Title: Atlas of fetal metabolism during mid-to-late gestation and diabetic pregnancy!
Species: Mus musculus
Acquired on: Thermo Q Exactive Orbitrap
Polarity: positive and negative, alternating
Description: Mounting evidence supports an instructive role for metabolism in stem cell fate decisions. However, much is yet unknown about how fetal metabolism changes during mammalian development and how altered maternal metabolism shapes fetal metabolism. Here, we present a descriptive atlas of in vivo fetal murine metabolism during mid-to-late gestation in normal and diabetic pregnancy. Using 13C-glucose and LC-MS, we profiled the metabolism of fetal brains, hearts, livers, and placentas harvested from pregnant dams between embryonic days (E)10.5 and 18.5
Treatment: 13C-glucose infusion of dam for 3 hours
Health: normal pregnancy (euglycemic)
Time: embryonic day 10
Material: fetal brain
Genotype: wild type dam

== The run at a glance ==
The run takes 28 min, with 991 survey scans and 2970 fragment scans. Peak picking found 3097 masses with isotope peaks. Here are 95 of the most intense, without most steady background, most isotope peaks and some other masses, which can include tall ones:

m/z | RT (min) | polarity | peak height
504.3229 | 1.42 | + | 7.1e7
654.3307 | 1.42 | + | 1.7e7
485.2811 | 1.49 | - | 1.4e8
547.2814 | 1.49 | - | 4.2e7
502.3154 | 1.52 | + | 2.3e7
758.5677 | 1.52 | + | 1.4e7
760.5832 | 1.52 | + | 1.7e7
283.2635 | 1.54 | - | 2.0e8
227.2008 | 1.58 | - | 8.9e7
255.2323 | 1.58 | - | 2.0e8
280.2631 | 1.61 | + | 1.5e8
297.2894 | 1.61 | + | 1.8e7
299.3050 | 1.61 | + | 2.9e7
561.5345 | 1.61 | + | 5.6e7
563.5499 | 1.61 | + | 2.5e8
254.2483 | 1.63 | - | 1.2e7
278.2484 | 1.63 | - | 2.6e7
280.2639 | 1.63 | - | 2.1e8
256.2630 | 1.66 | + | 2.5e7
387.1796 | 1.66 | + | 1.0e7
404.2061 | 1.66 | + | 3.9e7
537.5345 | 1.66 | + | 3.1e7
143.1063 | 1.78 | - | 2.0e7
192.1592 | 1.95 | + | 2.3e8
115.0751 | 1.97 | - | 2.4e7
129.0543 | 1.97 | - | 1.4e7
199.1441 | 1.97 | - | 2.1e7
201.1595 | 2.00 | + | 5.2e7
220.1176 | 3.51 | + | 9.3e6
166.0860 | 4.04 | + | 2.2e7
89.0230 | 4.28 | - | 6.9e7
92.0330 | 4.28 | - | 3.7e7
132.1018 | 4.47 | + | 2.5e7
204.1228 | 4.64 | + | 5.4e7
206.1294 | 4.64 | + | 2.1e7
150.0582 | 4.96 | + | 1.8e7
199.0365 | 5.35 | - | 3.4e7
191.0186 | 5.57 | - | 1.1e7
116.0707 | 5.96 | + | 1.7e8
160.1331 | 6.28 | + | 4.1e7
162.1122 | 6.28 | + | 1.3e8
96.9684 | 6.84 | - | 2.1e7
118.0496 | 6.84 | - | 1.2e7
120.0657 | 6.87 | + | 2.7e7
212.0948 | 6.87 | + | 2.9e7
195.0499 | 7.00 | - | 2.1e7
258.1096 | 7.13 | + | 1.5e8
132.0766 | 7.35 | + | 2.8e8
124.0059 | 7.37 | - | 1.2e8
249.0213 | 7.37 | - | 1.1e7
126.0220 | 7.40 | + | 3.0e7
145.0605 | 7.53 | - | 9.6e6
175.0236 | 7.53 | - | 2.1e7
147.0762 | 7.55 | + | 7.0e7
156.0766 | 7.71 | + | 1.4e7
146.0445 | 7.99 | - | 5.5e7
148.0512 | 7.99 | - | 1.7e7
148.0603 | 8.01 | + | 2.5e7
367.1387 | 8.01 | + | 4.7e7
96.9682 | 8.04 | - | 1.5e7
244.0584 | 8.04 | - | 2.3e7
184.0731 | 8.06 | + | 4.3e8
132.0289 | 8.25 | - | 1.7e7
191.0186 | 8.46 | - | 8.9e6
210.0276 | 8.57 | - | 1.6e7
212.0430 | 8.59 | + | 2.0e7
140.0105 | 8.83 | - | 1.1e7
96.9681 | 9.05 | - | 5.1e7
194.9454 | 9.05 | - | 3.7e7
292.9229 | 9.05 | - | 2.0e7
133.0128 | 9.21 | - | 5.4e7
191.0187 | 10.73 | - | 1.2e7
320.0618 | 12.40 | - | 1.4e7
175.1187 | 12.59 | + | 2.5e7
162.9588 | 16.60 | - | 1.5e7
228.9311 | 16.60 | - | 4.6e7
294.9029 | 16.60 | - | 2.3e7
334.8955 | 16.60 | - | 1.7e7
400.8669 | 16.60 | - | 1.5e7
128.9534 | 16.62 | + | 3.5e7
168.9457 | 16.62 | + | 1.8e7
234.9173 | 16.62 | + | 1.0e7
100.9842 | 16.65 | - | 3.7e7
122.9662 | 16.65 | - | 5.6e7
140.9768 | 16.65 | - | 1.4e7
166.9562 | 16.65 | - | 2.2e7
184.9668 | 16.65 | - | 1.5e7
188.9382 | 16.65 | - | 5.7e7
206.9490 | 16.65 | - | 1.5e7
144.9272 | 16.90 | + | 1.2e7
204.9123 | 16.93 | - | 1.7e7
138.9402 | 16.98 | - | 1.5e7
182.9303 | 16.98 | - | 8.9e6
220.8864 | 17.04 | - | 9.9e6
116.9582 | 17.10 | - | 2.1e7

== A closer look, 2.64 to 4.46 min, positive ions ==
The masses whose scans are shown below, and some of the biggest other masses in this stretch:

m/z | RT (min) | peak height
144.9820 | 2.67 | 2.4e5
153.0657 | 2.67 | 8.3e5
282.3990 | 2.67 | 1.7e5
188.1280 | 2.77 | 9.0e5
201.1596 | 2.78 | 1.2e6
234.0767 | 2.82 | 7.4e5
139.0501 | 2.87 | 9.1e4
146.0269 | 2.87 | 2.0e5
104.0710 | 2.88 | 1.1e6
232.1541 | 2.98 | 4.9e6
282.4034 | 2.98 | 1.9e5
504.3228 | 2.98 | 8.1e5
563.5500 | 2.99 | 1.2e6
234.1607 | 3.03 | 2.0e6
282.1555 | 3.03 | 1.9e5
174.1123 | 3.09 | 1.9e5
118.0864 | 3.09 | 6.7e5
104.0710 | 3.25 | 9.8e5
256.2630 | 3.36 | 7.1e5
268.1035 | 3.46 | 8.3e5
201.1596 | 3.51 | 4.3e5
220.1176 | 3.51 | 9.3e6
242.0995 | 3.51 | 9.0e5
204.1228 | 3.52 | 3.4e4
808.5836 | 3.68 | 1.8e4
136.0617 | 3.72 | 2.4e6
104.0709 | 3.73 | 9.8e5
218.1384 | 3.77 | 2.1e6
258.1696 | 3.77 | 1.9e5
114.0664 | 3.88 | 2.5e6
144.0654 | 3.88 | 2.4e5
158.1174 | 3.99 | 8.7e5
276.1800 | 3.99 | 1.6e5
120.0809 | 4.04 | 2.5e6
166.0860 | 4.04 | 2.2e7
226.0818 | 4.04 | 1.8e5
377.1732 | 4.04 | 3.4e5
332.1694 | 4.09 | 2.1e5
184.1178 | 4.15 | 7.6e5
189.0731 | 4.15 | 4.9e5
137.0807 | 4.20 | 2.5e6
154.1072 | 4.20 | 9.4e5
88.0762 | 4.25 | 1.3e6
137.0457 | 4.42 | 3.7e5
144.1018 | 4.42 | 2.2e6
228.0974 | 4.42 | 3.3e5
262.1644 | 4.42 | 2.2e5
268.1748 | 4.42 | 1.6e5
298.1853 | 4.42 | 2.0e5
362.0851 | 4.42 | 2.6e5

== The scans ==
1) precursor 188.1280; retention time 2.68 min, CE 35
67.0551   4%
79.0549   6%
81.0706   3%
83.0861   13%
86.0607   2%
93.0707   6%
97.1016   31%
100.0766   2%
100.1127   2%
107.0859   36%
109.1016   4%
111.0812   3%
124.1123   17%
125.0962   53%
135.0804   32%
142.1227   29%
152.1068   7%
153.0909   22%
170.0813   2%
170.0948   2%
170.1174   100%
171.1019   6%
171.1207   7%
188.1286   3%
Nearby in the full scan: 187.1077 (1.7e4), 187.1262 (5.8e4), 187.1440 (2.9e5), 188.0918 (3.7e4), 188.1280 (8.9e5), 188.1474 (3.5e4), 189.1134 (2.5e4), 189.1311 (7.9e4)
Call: Tentatively 9-amino-9-oxononanoic acid, NC(=O)CCCCCCCC(=O)O (C9H17NO3, [M+H]+). Class: Fatty Acyls.
Peak assignments: 188.1286: precursor; 171.1019: C9H15O3+ loss of NH3; 170.1174: C9H16NO2+ loss of H2O; 153.0909: C9H13O2+ loss of H2O + NH3; 152.1068: C9H14NO+ loss of 2 H2O; 142.1227: C8H16NO+ loss of CH2O2; 135.0804: C9H11O+ loss of 2 H2O + NH3; 125.0962: C8H13O+ loss of CH5NO2; 124.1123: C8H14N+ loss of CH2O2 + H2O; 107.0859: C8H11+; 97.1016: C7H13+ loss of C2H5NO3; 93.0707: C7H9+; 83.0861: C6H11+ loss of C3H7NO3; 79.0549: C6H7+; 67.0551: C5H7+ loss of C4H11NO3
Ranked candidates for C9H17NO3 [M+H]+: 9-amino-9-oxononanoic acid, NC(=O)CCCCCCCC(=O)O (53%); 8-amino-7-oxononanoic acid, CC(N)C(=O)CCCCCC(=O)O (7%); 8-amino-2-methyl-8-oxooctanoic acid, CC(CCCCCC(N)=O)C(=O)O (5%); none of these (35%)

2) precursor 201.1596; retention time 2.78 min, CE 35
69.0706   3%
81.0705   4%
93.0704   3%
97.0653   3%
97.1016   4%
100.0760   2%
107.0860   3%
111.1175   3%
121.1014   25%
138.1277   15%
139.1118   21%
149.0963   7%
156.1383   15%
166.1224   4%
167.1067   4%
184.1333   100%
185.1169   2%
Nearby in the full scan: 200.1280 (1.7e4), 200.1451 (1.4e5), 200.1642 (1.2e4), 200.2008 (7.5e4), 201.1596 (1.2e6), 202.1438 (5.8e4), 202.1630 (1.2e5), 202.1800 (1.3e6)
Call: Tentatively decanediamide, NC(=O)CCCCCCCCC(N)=O (C10H20N2O2, [M+H]+). Class: Fatty Acyls.
Peak assignments: 184.1333: C10H18NO2+ loss of NH3; 166.1224: C10H16NO+ loss of H2O + NH3; 156.1383: C9H18NO+ loss of CH3NO; 139.1118: C9H15O+ loss of CH6N2O; 138.1277: C9H16N+ loss of CH5NO2; 121.1014: C9H13+
Ranked candidates for C10H20N2O2 [M+H]+: decanediamide, NC(=O)CCCCCCCCC(N)=O (63%); 2-methylnonanediamide, CC(CCCCCCC(N)=O)C(N)=O (3%); none of these (34%)

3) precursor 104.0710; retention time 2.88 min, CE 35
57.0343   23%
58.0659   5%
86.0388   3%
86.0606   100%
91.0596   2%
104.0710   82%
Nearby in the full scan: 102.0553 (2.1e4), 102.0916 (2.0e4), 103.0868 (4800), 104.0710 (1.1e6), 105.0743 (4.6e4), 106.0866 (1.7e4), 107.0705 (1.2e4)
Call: [M+H]+ of C4H9NO2; a weak lead is 3-aminoisobutanoic acid, CC(CN)C(=O)O or something close to it.
Peak assignments: 104.0710: precursor; 86.0606: C4H8NO+ loss of H2O; 58.0659: C3H8N+ loss of CH2O2; 57.0343: C3H5O+ loss of CH5NO
Ranked candidates for C4H9NO2 [M+H]+: 3-aminoisobutanoic acid, CC(CN)C(=O)O (40%); none of these (60%)

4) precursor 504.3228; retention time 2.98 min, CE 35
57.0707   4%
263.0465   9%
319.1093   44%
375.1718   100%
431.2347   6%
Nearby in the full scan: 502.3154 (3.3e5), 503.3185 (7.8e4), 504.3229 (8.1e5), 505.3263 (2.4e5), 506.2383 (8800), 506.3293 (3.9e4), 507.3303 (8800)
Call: Tentatively CC(C)(C)c1cc2c(c(C(C)(C)C)c1)OP(=O)(O)Oc1c(cc(C(C)(C)C)cc1C(C)(C)C)C2 (C29H43O4P, [M+NH4]+).
Peak assignments: 431.2347: C25H36O4P+ loss of C4H11N; 375.1718: C21H28O4P+ loss of C8H19N; 319.1093: C17H20O4P+ loss of C12H27N; 263.0465: C13H12O4P+
Ranked candidates for C29H43O4P [M+NH4]+: CC(C)(C)c1cc2c(c(C(C)(C)C)c1)OP(=O)(O)Oc1c(cc(C(C)(C)C)cc1C(C)(C)C)C2 (62%); none of these (38%)

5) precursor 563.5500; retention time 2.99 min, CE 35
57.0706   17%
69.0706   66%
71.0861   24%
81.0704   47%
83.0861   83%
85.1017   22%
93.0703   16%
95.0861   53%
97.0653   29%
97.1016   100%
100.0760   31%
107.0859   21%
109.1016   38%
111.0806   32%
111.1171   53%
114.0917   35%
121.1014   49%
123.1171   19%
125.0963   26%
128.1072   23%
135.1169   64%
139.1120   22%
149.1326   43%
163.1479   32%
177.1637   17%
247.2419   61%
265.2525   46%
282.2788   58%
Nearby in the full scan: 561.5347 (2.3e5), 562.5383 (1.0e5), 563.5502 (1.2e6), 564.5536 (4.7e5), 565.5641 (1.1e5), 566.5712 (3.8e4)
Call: Composition C36H71N2O2+; not identified further. A better scan would help confirm this.
Peak assignments: 282.2788: C18H36NO+; 265.2525: C18H33O+; 247.2419: C18H31+; 177.1637: C13H21+; 163.1479: C12H19+; 149.1326: C11H17+; 139.1120: C9H15O+; 135.1169: C10H15+; 128.1072: C7H14NO+; 125.0963: C8H13O+; 123.1171: C9H15+; 121.1014: C9H13+; 114.0917: C6H12NO+; 111.1171: C8H15+; 111.0806: C7H11O+; 109.1016: C8H13+; 107.0859: C8H11+; 100.0760: C5H10NO+; 97.1016: C7H13+; 97.0653: C6H9O+; 95.0861: C7H11+; 93.0703: C7H9+; 85.1017: C6H13+; 83.0861: C6H11+; 81.0704: C6H9+; 71.0861: C5H11+; 69.0706: C5H9+; 57.0706: C4H9+

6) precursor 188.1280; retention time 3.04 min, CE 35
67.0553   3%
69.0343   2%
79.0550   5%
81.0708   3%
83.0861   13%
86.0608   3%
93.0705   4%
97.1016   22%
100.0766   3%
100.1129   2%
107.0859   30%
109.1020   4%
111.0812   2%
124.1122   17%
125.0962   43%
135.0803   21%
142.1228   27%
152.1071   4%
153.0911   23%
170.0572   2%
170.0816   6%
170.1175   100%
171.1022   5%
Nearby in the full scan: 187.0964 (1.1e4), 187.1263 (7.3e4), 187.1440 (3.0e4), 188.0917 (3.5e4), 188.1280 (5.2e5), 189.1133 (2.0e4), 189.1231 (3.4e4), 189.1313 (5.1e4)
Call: Tentatively 9-amino-9-oxononanoic acid, NC(=O)CCCCCCCC(=O)O (C9H17NO3, [M+H]+). Class: Fatty Acyls.
Peak assignments: 171.1022: C9H15O3+ loss of NH3; 170.1175: C9H16NO2+ loss of H2O; 153.0911: C9H13O2+ loss of H2O + NH3; 152.1071: C9H14NO+ loss of 2 H2O; 142.1228: C8H16NO+ loss of CH2O2; 135.0803: C9H11O+ loss of 2 H2O + NH3; 125.0962: C8H13O+ loss of CH5NO2; 124.1122: C8H14N+ loss of CH2O2 + H2O; 107.0859: C8H11+; 97.1016: C7H13+ loss of C2H5NO3; 83.0861: C6H11+ loss of C3H7NO3; 79.0550: C6H7+
Ranked candidates for C9H17NO3 [M+H]+: 9-amino-9-oxononanoic acid, NC(=O)CCCCCCCC(=O)O (53%); 8-amino-7-oxononanoic acid, CC(N)C(=O)CCCCCC(=O)O (7%); 8-amino-2-methyl-8-oxooctanoic acid, CC(CCCCCC(N)=O)C(=O)O (5%); none of these (35%)

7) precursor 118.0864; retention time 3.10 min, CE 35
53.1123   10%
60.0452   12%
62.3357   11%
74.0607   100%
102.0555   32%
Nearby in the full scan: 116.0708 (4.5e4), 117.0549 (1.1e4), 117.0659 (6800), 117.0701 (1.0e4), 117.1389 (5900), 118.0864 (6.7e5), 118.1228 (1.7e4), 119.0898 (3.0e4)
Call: Composition C5H12NO2+; not identified further.
Peak assignments: 102.0555: C4H8NO2+ loss of CH4; 74.0607: C3H8NO+ loss of C2H4O; 60.0452: C2H6NO+ loss of C3H6O

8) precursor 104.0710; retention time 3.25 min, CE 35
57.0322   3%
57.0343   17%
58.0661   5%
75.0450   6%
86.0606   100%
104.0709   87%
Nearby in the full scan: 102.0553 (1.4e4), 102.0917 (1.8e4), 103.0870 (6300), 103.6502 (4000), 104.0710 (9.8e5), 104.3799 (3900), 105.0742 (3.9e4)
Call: [M+H]+ of C4H9NO2; a weak lead is 3-aminoisobutanoic acid, CC(CN)C(=O)O or something close to it.
Peak assignments: 104.0709: precursor; 86.0606: C4H8NO+ loss of H2O; 75.0450: C3H7O2+ loss of CH3N; 58.0661: C3H8N+ loss of CH2O2; 57.0343: C3H5O+ loss of CH5NO
Ranked candidates for C4H9NO2 [M+H]+: 3-aminoisobutanoic acid, CC(CN)C(=O)O (39%); none of these (61%)

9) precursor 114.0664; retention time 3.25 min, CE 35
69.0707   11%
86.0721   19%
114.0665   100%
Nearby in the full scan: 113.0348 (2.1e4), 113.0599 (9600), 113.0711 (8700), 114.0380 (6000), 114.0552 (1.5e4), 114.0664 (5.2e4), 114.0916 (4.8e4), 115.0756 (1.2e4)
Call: Tentatively Creatinine, CN1CC(=O)NC1=N (C4H7N3O, [M+H]+). A better scan would help confirm this. The spectrum may be mixed.
Peak assignments: 114.0665: precursor; 86.0721: C3H8N3+ loss of CO
Ranked candidates for C4H7N3O [M+H]+: Creatinine, CN1CC(=O)NC1=N (63%); none of these (37%)

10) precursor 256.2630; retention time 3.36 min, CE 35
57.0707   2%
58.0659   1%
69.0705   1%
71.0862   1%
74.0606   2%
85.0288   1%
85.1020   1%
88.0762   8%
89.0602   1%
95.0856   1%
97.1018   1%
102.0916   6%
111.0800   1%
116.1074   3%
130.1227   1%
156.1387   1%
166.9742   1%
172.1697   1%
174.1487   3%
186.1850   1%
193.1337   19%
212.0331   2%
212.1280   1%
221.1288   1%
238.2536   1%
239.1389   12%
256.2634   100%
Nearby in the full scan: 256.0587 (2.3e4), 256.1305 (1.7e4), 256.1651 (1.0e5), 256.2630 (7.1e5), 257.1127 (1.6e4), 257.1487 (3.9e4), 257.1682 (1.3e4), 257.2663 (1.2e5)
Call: [M+H]+ of C16H33NO; probably Palmitamide, CCCCCCCCCCCCCCCC(N)=O or a near isomer.

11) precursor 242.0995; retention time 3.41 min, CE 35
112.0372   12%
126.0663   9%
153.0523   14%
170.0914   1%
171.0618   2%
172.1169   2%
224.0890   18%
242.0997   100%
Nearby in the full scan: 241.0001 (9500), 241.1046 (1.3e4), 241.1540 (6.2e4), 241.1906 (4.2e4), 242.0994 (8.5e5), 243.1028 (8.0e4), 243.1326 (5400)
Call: [M+Na]+ of C9H17NO5, probably pantothenic acid, CC(C)(CO)C(O)C(=O)NCCC(=O)O.
Peak assignments: 242.0997: precursor; 224.0890: C9H15NNaO4+ loss of H2O; 153.0523: C6H10NaO3+ loss of C3H7NO2; 112.0372: C3H7NNaO2+ loss of C6H10O3
Ranked candidates for C9H17NO5 [M+Na]+: pantothenic acid, CC(C)(CO)C(O)C(=O)NCCC(=O)O (84%); none of these (16%)

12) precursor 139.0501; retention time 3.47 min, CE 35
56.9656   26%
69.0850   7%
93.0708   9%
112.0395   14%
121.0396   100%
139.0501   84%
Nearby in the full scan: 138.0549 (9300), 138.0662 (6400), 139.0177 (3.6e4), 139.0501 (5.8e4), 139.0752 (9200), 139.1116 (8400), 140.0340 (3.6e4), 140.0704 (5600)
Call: Likely formula C6H6N2O2 ([M+H]+, ion C6H7N2O2+).
Peak assignments: 139.0501: precursor; 121.0396: C6H5N2O+ loss of H2O; 112.0395: C5H6NO2+ loss of HCN
Ranked candidates for C6H6N2O2 [M+H]+: Urocanic acid, O=C(O)C=Cc1cnc[nH]1 (38%); Nicoxamat, O=C(NO)c1cccnc1 (11%); 2-aminonicotinic acid, Nc1ncccc1C(=O)O (8%); none of these (43%)

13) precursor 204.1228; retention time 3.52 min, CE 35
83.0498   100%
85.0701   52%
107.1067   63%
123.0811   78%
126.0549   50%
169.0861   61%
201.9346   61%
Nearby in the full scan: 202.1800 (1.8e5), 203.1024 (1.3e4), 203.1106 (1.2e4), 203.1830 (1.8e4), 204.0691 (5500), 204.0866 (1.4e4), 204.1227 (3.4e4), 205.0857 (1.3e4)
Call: Best ion formula, uncertain: C9H18NO4+.
Peak assignments: 169.0861: C9H13O3+ loss of H2O + NH3; 126.0549: C6H8NO2+; 123.0811: C8H11O+; 83.0498: C5H7O+ loss of C4H11NO3

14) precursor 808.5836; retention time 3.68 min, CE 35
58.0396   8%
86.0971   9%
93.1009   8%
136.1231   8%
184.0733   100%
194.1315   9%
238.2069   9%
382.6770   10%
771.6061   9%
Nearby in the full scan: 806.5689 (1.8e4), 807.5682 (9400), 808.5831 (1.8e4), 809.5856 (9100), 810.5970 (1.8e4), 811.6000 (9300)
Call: Likely formula C46H82NO8P ([M+H]+, ion C46H83NO8P+). Class: Glycerophospholipids.
Peak assignments: 184.0733: C5H15NO4P+; 86.0971: C5H12N+

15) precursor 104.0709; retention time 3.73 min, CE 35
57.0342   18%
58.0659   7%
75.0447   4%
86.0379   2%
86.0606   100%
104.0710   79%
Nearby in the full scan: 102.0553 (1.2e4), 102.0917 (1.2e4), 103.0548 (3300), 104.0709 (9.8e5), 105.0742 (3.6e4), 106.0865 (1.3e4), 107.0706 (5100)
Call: [M+H]+ of C4H9NO2; a weak lead is 3-aminoisobutanoic acid, CC(CN)C(=O)O or something close to it.
Peak assignments: 104.0710: precursor; 86.0606: C4H8NO+ loss of H2O; 75.0447: C3H7O2+ loss of CH3N; 58.0659: C3H8N+ loss of CH2O2; 57.0342: C3H5O+ loss of CH5NO
Ranked candidates for C4H9NO2 [M+H]+: 3-aminoisobutanoic acid, CC(CN)C(=O)O (40%); none of these (60%)

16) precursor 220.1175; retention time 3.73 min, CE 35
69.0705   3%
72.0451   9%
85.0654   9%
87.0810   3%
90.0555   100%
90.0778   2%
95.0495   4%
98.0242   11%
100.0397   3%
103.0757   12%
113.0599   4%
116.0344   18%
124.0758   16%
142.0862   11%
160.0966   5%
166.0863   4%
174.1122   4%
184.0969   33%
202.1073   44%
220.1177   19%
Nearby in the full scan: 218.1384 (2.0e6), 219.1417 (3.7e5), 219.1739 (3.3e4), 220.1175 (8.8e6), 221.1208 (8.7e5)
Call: This mass peaks at the same time as that of scan 11, and the two masses fit one molecule, C9H17NO5, as [M+Na]+ there and [M+H]+ here. Putatively pantothenic acid (C9H17NO5, [M+H]+): CC(C)(CO)C(O)C(=O)NCCC(=O)O. (Organic oxygen compounds / Organooxygen compounds).
Peak assignments: 220.1177: precursor; 202.1073: C9H16NO4+ loss of H2O; 184.0969: C9H14NO3+ loss of 2 H2O; 174.1122: C8H16NO3+ loss of CH2O2; 166.0863: C9H12NO2+ loss of 3 H2O; 160.0966: C7H14NO3+ from *CNC(=O)C(O)C(C)(C)CO; 142.0862: C7H12NO2+ loss of C2H6O3; 124.0758: C7H10NO+; 116.0344: C4H6NO3+ from *C(=O)NCCC(=O)O; 113.0599: C6H9O2+ loss of C3H9NO3; 103.0757: C5H11O2+ from *C(O)C(C)(C)CO; 100.0397: C4H6NO2+ loss of C5H12O3; 98.0242: C4H4NO2+; 95.0495: C6H7O+; 90.0555: C3H8NO2+ loss of C6H10O3; 87.0810: C5H11O+ loss of C4H7NO4; 85.0654: C5H9O+ loss of C4H9NO4; 72.0451: C3H6NO+ loss of C6H12O4; 69.0705: C5H9+ loss of C4H9NO5

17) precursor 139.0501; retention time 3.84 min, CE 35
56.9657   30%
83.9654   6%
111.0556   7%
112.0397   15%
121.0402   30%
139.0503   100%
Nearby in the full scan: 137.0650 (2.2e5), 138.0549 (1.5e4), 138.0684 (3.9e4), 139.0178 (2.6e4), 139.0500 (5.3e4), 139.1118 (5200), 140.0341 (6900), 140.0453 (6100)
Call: Likely formula C6H6N2O2 ([M+H]+, ion C6H7N2O2+).
Peak assignments: 139.0503: precursor; 121.0402: C6H5N2O+ loss of H2O; 112.0397: C5H6NO2+ loss of HCN; 111.0556: C5H7N2O+ loss of CO
Ranked candidates for C6H6N2O2 [M+H]+: 2-aminonicotinic acid, Nc1ncccc1C(=O)O (25%); 5H-1,3-diazepine-6-carboxylic acid, O=C(O)C1=CN=CN=CC1 (5%); none of these (70%)

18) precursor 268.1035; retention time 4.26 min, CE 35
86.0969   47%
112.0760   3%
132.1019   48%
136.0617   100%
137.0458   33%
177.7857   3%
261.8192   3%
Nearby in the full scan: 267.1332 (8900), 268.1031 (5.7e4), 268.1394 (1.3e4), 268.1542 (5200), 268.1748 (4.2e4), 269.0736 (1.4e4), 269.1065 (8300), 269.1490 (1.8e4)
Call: Likely formula C10H13N5O4 ([M+H]+, ion C10H14N5O4+). Class: Purine nucleosides. The spectrum may be mixed.
Peak assignments: 137.0458: C5H5N4O+ loss of C5H9NO3; 136.0617: C5H6N5+ loss of C5H8O4

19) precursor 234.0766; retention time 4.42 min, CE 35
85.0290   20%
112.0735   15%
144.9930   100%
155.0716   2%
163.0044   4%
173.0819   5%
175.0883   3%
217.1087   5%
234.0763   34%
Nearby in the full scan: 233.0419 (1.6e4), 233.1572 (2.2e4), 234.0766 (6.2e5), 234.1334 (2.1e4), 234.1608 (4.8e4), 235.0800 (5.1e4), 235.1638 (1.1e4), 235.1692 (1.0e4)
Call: Tentatively C[N+](C)(CCO)CCCS(=O)(=O)[O-] (C7H17NO4S, [M+Na]+). Class: Organic sulfonic acids and derivatives.
Peak assignments: 234.0763: precursor; 163.0044: C3H8NaO4S+ loss of C4H9N; 144.9930: C3H6NaO3S+ loss of C4H11NO; 112.0735: C4H11NNaO+ loss of C3H6O3S; 85.0290: C4H5O2+
Ranked candidates for C7H17NO4S [M+Na]+: C[N+](C)(CCO)CCCS(=O)(=O)[O-] (57%); none of these (43%)

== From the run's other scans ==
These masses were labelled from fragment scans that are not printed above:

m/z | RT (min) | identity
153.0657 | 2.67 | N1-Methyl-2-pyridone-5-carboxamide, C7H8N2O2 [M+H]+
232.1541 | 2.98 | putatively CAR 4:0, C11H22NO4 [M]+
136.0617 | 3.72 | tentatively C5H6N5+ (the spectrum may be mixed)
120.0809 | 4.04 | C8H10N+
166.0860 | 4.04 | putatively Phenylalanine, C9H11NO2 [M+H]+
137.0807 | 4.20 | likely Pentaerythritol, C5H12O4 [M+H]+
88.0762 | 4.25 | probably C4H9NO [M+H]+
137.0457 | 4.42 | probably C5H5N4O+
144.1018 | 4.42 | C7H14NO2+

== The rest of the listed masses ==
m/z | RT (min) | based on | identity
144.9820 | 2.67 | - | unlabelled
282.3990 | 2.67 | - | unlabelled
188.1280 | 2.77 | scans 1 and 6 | tentatively 9-amino-9-oxononanoic acid, C9H17NO3 [M+H]+
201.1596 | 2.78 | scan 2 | tentatively decanediamide, C10H20N2O2 [M+H]+
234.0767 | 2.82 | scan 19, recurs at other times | tentatively C[N+](C)(CCO)CCCS(=O)(=O)[O-], C7H17NO4S [M+Na]+, usually a lab contaminant (perhaps background, or a peak's tail)
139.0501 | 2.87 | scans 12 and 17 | probably C6H6N2O2 [M+H]+
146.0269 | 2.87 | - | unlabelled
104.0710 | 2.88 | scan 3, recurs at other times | tentatively 3-aminoisobutanoic acid or an isomer, C4H9NO2 [M+H]+ (perhaps background, or a peak's tail)
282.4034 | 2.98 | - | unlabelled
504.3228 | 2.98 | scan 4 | tentatively CC(C)(C)c1cc2c(c(C(C)(C)C)c1)OP(=O)(O)Oc1c(cc(C(C)(C)C)cc1C(C)(C)C)C2, C29H43O4P [M+NH4]+, usually a lab contaminant
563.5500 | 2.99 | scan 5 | probably C36H71N2O2+
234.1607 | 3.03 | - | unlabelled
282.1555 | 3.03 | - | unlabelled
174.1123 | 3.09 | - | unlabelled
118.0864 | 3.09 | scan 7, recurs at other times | C5H12NO2+ (perhaps background, or a peak's tail)
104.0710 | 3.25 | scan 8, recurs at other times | tentatively 3-aminoisobutanoic acid or an isomer, C4H9NO2 [M+H]+ (perhaps background, or a peak's tail)
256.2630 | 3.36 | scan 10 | likely Palmitamide or an isomer, C16H33NO [M+H]+, usually a lab contaminant
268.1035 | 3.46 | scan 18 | probably C10H13N5O4 [M+H]+ (the spectrum may be mixed)
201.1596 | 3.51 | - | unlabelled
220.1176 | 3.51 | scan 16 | putatively pantothenic acid, C9H17NO5 [M+H]+
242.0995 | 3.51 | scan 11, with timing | probably [M+Na]+ of the molecule that gives 220.1176 (putatively pantothenic acid)
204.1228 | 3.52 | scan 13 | tentatively C9H18NO4+
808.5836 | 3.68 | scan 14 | probably C46H82NO8P [M+H]+
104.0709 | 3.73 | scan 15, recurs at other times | tentatively 3-aminoisobutanoic acid or an isomer, C4H9NO2 [M+H]+ (perhaps background, or a peak's tail)
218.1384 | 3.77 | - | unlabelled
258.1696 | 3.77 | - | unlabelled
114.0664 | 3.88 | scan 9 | tentatively Creatinine, C4H7N3O [M+H]+ (the spectrum may be mixed)
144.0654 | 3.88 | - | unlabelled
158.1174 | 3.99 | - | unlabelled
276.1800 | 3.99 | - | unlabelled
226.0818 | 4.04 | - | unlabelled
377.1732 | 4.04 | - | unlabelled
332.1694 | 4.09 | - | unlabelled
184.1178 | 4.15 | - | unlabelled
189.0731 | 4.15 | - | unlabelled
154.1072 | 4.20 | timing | probably [M+NH4]+ of the molecule that gives 137.0807 (likely Pentaerythritol)
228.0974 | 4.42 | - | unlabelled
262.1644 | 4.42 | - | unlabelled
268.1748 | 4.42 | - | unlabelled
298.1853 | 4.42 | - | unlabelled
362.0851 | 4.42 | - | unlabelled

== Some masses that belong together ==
- At 3.51 min, 2 masses probably come from one molecule, putatively pantothenic acid (C9H17NO5): 220.1176 [M+H]+ and 242.0995 [M+Na]+.
- At 4.20 min, 2 masses probably come from one molecule, likely Pentaerythritol (C5H12O4): 137.0807 [M+H]+ and 154.1072 [M+NH4]+.